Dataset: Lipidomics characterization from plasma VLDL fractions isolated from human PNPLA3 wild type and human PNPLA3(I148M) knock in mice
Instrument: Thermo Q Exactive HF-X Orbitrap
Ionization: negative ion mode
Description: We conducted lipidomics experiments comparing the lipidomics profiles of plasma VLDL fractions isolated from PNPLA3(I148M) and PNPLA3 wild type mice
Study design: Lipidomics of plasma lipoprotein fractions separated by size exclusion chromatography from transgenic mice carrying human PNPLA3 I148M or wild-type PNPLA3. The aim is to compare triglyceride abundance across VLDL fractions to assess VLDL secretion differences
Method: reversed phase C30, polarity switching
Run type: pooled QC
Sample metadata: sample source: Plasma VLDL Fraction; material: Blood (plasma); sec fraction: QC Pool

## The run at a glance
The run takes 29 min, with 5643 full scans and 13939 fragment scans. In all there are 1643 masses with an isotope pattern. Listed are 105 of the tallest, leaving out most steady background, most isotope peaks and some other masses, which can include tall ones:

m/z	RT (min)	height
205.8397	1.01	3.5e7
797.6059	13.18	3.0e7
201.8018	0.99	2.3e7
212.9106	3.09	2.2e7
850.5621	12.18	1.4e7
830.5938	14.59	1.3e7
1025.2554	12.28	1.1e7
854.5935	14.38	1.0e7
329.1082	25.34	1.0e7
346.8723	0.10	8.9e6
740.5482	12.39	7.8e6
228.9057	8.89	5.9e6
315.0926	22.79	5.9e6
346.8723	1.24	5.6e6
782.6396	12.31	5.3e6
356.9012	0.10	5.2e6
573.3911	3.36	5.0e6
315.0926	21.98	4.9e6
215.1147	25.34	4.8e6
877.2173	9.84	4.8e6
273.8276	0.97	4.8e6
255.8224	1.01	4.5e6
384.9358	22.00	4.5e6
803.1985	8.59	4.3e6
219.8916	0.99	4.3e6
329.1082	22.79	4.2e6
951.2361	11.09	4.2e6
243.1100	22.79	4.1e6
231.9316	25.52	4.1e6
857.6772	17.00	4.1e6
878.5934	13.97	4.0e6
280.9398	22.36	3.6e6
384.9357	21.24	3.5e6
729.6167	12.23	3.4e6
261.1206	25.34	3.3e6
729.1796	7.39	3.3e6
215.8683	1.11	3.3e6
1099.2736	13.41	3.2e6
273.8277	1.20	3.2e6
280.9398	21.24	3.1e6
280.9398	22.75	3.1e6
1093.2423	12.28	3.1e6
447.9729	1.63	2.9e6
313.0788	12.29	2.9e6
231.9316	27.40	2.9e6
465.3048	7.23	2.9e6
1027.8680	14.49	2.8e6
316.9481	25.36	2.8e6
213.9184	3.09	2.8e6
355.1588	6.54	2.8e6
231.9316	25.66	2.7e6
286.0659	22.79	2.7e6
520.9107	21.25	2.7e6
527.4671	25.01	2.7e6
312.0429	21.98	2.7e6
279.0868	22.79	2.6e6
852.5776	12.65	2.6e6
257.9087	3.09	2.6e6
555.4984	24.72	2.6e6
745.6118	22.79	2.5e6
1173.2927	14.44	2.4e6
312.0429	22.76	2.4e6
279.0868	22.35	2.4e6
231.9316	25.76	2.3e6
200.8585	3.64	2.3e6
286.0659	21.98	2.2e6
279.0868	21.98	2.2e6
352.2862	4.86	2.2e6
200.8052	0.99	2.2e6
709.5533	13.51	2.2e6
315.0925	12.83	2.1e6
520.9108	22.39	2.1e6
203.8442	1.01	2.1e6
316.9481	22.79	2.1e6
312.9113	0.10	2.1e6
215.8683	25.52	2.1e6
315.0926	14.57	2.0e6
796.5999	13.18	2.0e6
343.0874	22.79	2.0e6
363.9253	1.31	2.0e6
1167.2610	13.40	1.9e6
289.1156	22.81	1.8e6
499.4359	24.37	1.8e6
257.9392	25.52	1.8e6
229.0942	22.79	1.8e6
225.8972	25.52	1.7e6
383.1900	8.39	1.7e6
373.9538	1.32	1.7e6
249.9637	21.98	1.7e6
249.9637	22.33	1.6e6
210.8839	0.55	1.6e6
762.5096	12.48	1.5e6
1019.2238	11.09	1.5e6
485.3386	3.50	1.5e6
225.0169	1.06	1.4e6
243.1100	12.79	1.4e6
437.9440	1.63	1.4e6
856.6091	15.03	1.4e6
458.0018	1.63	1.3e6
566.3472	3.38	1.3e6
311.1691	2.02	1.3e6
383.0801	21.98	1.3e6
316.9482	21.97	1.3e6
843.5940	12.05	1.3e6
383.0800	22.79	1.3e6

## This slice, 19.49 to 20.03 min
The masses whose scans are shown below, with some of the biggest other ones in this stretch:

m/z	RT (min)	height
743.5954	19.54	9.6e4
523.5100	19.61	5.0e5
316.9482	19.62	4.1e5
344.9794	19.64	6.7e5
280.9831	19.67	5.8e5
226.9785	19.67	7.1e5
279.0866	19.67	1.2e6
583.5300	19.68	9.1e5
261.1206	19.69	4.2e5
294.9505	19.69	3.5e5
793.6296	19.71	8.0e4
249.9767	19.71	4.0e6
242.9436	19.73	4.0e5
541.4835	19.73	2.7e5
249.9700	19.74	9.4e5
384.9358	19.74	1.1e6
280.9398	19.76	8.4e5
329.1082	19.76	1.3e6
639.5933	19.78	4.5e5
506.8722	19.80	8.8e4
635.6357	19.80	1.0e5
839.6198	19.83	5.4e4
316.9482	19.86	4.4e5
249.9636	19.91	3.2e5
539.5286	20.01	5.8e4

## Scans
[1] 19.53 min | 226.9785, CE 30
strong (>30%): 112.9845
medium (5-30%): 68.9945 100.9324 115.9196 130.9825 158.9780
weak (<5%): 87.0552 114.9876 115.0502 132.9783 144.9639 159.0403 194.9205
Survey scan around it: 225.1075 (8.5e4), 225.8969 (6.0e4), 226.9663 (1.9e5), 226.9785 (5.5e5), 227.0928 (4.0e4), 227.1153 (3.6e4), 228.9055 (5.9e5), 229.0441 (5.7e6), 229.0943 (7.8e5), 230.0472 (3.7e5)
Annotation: Likely inorganic or metal-containing ion. Confidence 0.80.

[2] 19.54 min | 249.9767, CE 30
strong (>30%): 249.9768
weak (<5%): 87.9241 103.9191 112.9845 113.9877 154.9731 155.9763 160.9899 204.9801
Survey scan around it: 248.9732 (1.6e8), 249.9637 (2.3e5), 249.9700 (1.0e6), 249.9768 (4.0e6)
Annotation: Likely inorganic or metal-containing ion. Confidence 0.80.

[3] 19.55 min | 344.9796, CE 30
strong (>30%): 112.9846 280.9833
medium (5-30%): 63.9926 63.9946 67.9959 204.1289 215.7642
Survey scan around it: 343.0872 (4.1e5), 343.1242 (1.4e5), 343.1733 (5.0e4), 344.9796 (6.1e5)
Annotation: Likely inorganic or metal-containing ion. Confidence 0.65.

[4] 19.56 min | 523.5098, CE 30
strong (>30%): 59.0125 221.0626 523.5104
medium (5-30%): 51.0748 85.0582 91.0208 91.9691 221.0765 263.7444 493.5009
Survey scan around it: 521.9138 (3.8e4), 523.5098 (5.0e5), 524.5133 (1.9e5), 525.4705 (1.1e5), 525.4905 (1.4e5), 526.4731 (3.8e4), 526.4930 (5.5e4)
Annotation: Best ion formula, uncertain: C34H67O3-.

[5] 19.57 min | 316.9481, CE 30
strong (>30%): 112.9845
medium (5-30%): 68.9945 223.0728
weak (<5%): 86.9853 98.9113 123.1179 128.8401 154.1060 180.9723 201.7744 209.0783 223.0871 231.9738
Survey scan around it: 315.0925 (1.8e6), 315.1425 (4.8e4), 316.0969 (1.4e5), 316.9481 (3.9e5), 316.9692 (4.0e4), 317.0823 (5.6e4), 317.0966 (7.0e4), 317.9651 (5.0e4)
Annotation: Likely inorganic or metal-containing ion. Confidence 0.80.

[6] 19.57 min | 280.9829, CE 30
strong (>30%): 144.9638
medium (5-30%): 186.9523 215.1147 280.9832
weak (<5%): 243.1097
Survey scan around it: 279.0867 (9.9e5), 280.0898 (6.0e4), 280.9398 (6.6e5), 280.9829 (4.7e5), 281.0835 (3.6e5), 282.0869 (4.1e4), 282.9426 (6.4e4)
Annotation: Likely inorganic or metal-containing ion. Confidence 0.80. The spectrum may be mixed.

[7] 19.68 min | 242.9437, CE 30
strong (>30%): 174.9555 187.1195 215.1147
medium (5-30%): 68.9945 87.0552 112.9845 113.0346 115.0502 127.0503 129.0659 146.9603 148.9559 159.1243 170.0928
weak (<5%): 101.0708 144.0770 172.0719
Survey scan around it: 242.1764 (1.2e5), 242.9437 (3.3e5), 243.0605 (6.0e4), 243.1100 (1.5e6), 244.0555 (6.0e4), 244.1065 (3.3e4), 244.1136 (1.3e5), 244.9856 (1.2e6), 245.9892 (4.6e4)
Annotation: Unknown. The spectrum may be mixed.

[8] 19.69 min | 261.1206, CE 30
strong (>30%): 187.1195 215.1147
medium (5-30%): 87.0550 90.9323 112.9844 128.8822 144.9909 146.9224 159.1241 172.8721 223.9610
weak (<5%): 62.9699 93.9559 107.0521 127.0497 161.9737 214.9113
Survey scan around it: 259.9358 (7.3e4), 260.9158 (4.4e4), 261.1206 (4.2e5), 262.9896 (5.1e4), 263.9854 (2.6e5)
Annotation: Best ion formula, uncertain: C9H17N4O5-. Confidence 0.71.
Annotated peaks: 159.1241 C6H15N4O-; 187.1195 C7H15N4O2- (loss of C2H2O3); 215.1147 C8H15N4O3- (loss of CH2O2)

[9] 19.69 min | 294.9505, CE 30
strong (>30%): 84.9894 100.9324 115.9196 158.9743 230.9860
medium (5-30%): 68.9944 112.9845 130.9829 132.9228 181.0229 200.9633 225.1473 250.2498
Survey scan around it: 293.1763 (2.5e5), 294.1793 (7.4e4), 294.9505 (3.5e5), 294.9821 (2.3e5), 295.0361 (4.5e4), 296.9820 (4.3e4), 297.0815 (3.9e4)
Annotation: Likely inorganic or metal-containing ion. Confidence 0.80.

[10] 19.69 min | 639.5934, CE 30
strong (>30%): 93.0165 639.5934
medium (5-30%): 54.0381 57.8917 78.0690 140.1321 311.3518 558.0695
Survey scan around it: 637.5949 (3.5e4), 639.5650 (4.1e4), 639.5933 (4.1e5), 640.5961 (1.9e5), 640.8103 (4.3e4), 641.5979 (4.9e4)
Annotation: Best ion formula, uncertain: C40H79O5-. Another ion of the same compound would help confirm this. Some main peaks are unassigned, so the spectrum may be mixed.

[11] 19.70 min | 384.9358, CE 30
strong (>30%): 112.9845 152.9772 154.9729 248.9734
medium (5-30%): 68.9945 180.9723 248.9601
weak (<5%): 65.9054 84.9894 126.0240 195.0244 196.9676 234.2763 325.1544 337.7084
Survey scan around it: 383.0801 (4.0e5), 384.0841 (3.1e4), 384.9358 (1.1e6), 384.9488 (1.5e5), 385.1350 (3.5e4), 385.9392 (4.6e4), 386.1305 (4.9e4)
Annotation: Likely inorganic or metal-containing ion. Confidence 0.80.

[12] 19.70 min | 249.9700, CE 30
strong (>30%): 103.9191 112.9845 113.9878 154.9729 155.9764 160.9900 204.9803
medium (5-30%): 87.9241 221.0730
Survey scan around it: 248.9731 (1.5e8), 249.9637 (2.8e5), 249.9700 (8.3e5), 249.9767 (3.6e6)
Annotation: Likely inorganic or metal-containing ion. Confidence 0.80. The spectrum may be mixed.

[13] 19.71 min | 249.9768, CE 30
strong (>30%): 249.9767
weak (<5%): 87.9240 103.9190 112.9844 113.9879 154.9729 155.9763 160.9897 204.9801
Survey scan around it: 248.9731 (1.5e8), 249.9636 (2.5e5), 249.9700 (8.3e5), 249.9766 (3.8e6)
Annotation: Likely inorganic or metal-containing ion. Confidence 0.80.

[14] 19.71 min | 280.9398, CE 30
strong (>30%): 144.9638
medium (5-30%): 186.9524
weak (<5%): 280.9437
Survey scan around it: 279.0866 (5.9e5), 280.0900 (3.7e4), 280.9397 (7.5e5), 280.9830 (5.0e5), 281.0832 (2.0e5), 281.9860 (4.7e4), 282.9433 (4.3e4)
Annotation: Likely inorganic or metal-containing ion. Confidence 0.80.

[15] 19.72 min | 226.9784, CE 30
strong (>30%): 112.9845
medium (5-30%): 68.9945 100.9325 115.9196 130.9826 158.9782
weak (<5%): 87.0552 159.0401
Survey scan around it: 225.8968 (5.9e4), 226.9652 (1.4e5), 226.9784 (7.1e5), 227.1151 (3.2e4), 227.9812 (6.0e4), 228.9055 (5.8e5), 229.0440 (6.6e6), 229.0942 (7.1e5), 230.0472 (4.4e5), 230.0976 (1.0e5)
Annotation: Likely inorganic or metal-containing ion. Confidence 0.80.

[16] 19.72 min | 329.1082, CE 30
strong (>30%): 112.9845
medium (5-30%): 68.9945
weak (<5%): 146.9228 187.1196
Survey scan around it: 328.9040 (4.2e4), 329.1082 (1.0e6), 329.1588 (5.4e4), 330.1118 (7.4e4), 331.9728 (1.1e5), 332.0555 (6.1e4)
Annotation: Ion C10H16F3N4O5-, likely [M+CF3COO]- of C8H16N4O3; structure open. Confidence 0.83. Likely class: Carboxylic acids and derivatives. Another ion of the same compound would help confirm this.
Annotated peaks: 112.9845 C2F3O2-

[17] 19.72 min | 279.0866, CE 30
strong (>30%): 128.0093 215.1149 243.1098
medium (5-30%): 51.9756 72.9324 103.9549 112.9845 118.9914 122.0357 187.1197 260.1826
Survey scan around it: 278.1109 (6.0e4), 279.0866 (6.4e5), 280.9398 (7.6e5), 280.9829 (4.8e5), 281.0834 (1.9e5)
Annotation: Precursor loses HCl to 243.1098.

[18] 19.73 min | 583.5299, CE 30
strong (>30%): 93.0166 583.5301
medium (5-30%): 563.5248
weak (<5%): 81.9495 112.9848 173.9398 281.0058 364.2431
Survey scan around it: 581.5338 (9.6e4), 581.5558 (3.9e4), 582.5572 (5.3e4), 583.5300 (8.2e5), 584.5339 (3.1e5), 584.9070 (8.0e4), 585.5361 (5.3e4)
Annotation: Best ion formula, uncertain: C36H71O5-. Another ion of the same compound would help confirm this. Some main peaks are unassigned, so the spectrum may be mixed.

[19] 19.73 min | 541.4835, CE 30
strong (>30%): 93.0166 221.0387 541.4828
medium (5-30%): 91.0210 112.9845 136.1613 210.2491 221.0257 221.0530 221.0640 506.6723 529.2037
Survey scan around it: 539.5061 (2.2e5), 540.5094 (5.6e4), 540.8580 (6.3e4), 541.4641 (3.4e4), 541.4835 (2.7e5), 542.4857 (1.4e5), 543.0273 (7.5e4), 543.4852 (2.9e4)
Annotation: Composition C33H65O5-; not identified further. Another ion of the same compound would help confirm this. Some main peaks are unassigned, so the spectrum may be mixed.

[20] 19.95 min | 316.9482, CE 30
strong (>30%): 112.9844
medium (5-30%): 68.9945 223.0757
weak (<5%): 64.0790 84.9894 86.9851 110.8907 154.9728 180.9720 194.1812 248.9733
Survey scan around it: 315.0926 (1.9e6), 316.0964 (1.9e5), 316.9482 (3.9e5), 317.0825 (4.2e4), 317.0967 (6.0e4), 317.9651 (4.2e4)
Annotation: Likely inorganic or metal-containing ion. Confidence 0.80.

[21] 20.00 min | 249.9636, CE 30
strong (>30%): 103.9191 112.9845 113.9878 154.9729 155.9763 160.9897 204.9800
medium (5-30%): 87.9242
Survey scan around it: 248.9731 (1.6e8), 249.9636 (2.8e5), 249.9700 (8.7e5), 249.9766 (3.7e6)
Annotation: Likely inorganic or metal-containing ion. Confidence 0.80. The spectrum may be mixed.

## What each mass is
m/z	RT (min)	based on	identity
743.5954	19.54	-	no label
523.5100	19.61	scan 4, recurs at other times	tentatively C34H67O3- (perhaps background, or a peak's tail)
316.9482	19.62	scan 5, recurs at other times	probably an inorganic or metal-containing ion (perhaps background, or a peak's tail)
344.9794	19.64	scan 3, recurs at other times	probably an inorganic or metal-containing ion (perhaps background, or a peak's tail)
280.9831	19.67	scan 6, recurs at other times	probably an inorganic or metal-containing ion (perhaps background, or a peak's tail)
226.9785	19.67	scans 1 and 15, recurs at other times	probably an inorganic or metal-containing ion (perhaps background, or a peak's tail)
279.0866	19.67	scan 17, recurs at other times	no label (perhaps background, or a peak's tail)
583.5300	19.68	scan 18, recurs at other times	tentatively C36H71O5- (the spectrum may be mixed) (perhaps background, or a peak's tail)
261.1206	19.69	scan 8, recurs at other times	tentatively C9H17N4O5- (perhaps background, or a peak's tail)
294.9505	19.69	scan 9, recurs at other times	probably an inorganic or metal-containing ion (perhaps background, or a peak's tail)
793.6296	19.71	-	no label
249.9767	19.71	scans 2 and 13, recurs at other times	probably an inorganic or metal-containing ion (perhaps background, or a peak's tail)
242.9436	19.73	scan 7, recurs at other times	no label (perhaps background, or a peak's tail)
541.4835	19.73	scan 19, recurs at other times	probably C33H65O5- (the spectrum may be mixed) (perhaps background, or a peak's tail)
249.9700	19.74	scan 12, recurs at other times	probably an inorganic or metal-containing ion (perhaps background, or a peak's tail)
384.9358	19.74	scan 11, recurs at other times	probably an inorganic or metal-containing ion (perhaps background, or a peak's tail)
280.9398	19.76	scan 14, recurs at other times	probably an inorganic or metal-containing ion (perhaps background, or a peak's tail)
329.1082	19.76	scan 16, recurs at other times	probably C8H16N4O3 [M+CF3COO]- (perhaps background, or a peak's tail)
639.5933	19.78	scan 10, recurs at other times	tentatively C40H79O5- (the spectrum may be mixed) (perhaps background, or a peak's tail)
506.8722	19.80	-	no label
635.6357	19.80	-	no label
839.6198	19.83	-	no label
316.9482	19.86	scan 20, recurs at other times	probably an inorganic or metal-containing ion (perhaps background, or a peak's tail)
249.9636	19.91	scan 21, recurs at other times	probably an inorganic or metal-containing ion (perhaps background, or a peak's tail)
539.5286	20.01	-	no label